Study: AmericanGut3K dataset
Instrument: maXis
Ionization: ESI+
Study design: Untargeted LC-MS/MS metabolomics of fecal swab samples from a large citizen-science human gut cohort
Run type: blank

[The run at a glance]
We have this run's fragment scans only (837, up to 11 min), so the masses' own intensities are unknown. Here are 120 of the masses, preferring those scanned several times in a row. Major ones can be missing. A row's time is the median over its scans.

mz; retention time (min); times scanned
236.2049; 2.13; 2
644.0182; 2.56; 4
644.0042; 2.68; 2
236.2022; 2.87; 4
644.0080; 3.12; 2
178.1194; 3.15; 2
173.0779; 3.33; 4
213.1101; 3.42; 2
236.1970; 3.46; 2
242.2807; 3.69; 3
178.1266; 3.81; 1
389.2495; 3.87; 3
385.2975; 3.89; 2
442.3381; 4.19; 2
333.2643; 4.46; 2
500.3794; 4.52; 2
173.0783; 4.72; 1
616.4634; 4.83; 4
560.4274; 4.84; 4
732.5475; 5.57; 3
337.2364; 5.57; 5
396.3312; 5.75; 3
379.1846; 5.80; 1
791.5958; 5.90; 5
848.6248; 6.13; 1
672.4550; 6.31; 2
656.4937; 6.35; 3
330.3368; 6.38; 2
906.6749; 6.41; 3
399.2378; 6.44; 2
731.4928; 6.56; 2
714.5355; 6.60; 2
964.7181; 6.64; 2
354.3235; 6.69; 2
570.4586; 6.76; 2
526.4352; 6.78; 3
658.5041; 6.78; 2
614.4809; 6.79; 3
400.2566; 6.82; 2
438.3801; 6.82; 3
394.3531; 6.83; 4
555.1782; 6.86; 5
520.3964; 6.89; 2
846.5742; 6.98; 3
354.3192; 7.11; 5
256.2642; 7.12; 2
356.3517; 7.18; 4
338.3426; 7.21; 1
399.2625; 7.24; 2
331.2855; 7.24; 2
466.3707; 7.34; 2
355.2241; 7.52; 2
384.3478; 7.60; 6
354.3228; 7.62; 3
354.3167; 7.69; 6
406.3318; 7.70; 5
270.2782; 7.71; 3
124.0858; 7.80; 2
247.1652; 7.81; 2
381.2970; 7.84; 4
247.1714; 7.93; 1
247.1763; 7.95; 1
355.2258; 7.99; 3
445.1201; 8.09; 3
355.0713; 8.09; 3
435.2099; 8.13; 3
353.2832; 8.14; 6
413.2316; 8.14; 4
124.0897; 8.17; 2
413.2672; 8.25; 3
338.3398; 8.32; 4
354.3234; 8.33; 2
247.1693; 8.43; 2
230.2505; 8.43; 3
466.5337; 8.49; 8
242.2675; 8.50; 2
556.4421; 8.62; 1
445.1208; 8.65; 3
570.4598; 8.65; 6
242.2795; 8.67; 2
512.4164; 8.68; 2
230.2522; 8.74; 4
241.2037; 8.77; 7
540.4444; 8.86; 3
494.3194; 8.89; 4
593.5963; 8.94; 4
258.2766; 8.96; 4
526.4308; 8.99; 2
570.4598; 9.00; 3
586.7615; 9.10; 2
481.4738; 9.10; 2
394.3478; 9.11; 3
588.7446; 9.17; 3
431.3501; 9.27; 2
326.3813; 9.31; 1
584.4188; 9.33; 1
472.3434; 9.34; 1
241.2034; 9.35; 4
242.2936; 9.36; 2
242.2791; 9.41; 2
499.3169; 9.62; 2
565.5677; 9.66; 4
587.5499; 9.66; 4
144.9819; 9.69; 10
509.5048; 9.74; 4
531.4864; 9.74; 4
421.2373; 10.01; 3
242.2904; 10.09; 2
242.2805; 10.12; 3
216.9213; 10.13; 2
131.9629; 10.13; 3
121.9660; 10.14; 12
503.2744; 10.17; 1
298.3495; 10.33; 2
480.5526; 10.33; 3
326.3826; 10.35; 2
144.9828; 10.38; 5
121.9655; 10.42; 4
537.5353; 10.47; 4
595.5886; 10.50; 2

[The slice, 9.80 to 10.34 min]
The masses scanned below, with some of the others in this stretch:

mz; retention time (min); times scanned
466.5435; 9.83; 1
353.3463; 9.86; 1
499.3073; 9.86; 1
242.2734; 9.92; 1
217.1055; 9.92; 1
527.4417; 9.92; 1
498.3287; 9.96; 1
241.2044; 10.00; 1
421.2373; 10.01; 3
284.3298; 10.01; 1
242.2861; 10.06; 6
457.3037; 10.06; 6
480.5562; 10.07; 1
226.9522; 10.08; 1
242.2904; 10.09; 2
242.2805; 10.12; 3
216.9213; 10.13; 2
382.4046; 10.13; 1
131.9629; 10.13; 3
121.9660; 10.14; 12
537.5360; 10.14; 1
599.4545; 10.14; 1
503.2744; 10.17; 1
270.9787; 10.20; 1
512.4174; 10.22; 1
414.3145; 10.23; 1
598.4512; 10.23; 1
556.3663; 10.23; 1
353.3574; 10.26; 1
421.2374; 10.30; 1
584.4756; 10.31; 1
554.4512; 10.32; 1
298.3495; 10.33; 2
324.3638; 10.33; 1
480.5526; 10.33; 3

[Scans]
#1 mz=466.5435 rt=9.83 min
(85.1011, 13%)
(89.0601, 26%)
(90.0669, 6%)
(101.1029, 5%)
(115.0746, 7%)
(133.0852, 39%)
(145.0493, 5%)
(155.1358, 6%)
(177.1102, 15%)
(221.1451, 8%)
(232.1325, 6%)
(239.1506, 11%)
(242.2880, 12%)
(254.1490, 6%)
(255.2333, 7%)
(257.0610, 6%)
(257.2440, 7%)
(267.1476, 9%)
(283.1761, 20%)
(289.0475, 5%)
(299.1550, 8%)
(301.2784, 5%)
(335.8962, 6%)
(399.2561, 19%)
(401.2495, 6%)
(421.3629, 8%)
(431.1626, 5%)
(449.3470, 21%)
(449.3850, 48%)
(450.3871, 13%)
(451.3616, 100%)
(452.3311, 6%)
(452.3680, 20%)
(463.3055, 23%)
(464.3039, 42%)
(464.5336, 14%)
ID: By mass alone: 89.0601 C4H9O2+, 85.1011 C6H13+. Often a marker: 89.0601 (polyethylene glycol unit); isomers are possible.

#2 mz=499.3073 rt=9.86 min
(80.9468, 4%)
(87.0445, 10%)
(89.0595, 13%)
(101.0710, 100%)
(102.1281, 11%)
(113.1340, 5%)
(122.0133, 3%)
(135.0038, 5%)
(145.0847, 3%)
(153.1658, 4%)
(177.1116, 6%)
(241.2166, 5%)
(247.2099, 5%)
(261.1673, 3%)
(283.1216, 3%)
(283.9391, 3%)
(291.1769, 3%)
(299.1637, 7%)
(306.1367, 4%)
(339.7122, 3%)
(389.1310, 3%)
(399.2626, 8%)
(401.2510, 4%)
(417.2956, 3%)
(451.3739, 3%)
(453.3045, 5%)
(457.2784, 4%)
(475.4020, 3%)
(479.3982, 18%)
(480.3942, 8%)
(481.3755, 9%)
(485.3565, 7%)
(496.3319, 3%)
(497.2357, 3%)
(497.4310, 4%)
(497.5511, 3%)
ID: By mass alone: 102.1281 C6H16N+, 101.0710 C4H9N2O+, 89.0595 C4H9O2+, 87.0445 C4H7O2+.

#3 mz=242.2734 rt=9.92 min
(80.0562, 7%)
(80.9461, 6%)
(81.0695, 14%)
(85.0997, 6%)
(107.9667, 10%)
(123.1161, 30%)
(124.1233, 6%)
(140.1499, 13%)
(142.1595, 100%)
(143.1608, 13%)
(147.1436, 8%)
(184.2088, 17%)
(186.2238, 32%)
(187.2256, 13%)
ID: No confident match or formula.

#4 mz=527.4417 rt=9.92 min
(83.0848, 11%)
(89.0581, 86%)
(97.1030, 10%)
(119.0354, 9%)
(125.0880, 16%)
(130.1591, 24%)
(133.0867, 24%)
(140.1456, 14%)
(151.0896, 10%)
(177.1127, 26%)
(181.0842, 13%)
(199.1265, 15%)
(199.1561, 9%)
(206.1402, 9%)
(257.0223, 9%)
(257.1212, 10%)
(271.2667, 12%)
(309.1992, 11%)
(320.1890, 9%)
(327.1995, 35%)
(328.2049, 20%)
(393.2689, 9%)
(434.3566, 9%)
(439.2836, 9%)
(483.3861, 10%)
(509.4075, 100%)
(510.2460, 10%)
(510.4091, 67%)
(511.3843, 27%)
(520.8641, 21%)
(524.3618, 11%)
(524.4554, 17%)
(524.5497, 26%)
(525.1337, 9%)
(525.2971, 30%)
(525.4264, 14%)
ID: By mass alone: 130.1591 C8H20N+, 83.0848 C6H11+.

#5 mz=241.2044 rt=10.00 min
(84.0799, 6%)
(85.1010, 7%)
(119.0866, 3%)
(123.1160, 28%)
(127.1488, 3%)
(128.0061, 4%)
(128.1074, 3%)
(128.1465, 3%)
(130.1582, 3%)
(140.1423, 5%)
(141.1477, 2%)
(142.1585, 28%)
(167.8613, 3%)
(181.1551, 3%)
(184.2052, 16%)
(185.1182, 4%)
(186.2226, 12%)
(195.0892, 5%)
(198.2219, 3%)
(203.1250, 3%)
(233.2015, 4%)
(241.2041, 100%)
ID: By mass alone: 128.1074 C7H14NO+.

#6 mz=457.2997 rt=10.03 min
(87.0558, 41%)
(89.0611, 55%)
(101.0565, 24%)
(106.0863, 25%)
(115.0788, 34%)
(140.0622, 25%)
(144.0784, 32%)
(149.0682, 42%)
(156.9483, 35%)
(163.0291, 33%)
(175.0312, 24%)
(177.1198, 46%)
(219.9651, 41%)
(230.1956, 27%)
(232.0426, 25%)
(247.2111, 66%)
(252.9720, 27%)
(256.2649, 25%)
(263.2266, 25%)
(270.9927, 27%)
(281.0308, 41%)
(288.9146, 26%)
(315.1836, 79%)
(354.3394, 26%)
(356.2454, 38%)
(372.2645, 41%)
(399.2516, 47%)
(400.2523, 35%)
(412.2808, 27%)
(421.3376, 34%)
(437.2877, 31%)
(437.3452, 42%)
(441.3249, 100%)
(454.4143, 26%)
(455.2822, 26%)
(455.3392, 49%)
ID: By mass alone: 106.0863 C4H12NO2+, 87.0558 C3H7N2O+.

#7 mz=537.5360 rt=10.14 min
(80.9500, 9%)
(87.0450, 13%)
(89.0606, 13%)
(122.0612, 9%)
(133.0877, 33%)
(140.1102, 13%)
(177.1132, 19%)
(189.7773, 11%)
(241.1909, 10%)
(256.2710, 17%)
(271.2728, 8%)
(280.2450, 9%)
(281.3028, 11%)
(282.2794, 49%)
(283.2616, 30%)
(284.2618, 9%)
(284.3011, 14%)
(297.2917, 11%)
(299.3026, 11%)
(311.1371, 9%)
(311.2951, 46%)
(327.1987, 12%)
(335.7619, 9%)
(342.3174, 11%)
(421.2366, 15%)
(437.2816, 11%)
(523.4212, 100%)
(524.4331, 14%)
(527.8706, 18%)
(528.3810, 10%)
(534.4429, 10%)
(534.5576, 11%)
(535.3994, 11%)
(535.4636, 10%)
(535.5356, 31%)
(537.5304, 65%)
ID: Ion formula probably C34H69N2O2+. This scan alone may not settle the call.

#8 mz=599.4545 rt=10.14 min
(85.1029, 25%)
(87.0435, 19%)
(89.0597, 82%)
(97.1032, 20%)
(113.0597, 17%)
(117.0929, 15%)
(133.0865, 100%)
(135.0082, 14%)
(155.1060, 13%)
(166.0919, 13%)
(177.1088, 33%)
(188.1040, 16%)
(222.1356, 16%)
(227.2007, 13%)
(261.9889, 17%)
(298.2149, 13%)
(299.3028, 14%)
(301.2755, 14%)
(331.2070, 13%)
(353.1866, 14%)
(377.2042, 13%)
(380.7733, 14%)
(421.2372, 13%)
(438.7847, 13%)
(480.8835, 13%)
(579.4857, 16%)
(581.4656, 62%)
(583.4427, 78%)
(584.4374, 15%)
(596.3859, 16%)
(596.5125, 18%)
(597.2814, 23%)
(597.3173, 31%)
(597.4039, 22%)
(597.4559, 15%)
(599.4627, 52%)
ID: By mass alone: 133.0865 C6H13O3+, 89.0597 C4H9O2+, 87.0435 C4H7O2+. Often a marker: 133.0865 (polyethylene glycol unit), 89.0597 (polyethylene glycol unit); isomers are possible.

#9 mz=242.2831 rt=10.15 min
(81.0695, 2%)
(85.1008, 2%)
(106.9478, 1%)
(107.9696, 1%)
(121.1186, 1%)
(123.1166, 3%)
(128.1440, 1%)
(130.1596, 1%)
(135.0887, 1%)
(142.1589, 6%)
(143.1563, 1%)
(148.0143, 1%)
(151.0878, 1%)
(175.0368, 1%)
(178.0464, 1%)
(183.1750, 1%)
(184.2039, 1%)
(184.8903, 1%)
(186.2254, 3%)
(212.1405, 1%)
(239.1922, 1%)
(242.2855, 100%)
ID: [M]+ of C16H36N, probably Tetrabutylammonium, CCCC[N+](CCCC)(CCCC)CCCC.

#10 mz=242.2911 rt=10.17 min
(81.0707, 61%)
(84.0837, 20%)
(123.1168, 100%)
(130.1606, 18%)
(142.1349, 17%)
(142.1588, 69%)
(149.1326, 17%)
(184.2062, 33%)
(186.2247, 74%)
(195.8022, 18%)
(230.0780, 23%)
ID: Not annotated.

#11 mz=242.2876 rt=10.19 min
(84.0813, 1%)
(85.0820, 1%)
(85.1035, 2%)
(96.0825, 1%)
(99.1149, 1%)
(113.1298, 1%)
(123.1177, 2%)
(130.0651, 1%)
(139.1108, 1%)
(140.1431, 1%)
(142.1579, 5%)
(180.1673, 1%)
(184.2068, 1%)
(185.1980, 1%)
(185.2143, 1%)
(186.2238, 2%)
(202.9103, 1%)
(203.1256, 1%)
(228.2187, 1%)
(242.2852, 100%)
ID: Losses from the precursor: C4H8 to 186.2238.

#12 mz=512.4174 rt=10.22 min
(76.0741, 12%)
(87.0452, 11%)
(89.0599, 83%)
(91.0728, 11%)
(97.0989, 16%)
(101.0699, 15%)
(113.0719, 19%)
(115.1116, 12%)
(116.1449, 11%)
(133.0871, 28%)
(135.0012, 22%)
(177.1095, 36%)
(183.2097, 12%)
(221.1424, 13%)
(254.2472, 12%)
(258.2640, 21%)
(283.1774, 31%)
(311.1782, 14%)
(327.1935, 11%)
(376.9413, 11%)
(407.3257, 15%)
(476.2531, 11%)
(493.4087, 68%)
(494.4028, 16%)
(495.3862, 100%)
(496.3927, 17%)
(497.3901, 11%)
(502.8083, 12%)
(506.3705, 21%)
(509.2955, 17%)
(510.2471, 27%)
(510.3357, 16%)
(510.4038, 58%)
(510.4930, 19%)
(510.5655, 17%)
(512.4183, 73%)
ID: Ion formula probably C26H58NO8+. This spectrum alone may not be enough to confirm it.

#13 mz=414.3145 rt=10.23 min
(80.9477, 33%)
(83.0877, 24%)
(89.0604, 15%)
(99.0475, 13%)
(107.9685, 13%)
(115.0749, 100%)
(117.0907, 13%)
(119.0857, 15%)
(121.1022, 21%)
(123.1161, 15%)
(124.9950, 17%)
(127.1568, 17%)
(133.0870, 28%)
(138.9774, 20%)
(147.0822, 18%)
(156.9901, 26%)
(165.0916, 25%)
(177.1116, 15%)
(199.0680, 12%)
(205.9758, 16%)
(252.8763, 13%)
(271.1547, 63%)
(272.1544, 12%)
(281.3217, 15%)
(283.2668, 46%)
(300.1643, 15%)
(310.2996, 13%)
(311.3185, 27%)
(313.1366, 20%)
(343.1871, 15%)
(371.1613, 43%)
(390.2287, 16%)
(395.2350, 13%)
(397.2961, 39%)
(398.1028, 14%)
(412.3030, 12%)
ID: By mass alone: 165.0916 C10H13O2+, 123.1161 C9H15+, 119.0857 C9H11+, 89.0604 C4H9O2+.

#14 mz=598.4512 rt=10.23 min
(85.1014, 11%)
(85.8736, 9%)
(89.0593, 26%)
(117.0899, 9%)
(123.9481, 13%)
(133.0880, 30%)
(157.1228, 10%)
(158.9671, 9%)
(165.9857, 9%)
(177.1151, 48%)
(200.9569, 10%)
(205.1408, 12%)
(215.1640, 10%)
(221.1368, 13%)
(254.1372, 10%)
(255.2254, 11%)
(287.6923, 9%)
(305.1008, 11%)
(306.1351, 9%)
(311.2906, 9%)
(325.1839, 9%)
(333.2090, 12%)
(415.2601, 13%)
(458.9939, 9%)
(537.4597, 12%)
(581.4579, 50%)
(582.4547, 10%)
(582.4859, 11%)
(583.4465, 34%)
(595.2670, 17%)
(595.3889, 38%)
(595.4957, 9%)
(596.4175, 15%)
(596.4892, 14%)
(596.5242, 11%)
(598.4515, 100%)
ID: By mass alone: 157.1228 C9H17O2+, 89.0593 C4H9O2+, 85.1014 C6H13+. Often a marker: 89.0593 (polyethylene glycol unit); isomers are possible.

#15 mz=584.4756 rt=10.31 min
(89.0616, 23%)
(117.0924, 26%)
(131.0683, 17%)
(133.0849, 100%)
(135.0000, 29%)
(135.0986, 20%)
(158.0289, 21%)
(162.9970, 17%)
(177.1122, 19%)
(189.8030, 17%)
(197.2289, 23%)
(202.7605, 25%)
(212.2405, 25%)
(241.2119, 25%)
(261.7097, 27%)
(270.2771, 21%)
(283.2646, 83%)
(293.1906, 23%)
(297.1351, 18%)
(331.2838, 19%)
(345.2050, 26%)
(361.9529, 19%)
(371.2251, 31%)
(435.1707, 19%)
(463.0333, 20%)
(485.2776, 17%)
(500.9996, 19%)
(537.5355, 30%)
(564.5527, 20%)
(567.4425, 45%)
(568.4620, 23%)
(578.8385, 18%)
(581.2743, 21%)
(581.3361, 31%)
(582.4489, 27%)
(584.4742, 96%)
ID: Ion formula probably C30H66NO9+.

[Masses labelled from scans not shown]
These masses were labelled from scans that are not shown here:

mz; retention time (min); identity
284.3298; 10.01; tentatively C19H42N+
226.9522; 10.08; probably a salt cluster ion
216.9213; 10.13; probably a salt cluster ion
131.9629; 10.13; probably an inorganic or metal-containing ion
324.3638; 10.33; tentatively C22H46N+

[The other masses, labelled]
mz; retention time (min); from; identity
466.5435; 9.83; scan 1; unknown
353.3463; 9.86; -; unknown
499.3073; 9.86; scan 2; unknown
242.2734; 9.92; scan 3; unknown
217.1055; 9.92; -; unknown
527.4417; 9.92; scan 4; unknown
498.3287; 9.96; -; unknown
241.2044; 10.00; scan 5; unknown
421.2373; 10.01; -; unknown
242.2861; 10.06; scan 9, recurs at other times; likely Tetrabutylammonium, C16H36N [M]+, usually a lab contaminant (perhaps background, or a peak's tail)
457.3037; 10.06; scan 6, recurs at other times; unknown (perhaps background, or a peak's tail)
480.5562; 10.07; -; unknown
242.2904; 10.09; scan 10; unknown
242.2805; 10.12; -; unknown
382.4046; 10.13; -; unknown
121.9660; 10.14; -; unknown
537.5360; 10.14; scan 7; tentatively C34H69N2O2+
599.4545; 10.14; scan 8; unknown
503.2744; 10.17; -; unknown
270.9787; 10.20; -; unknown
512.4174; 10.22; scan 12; tentatively C26H58NO8+
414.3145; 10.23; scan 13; unknown
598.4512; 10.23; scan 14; unknown
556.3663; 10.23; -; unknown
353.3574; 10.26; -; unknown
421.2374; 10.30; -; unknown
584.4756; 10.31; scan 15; tentatively C30H66NO9+
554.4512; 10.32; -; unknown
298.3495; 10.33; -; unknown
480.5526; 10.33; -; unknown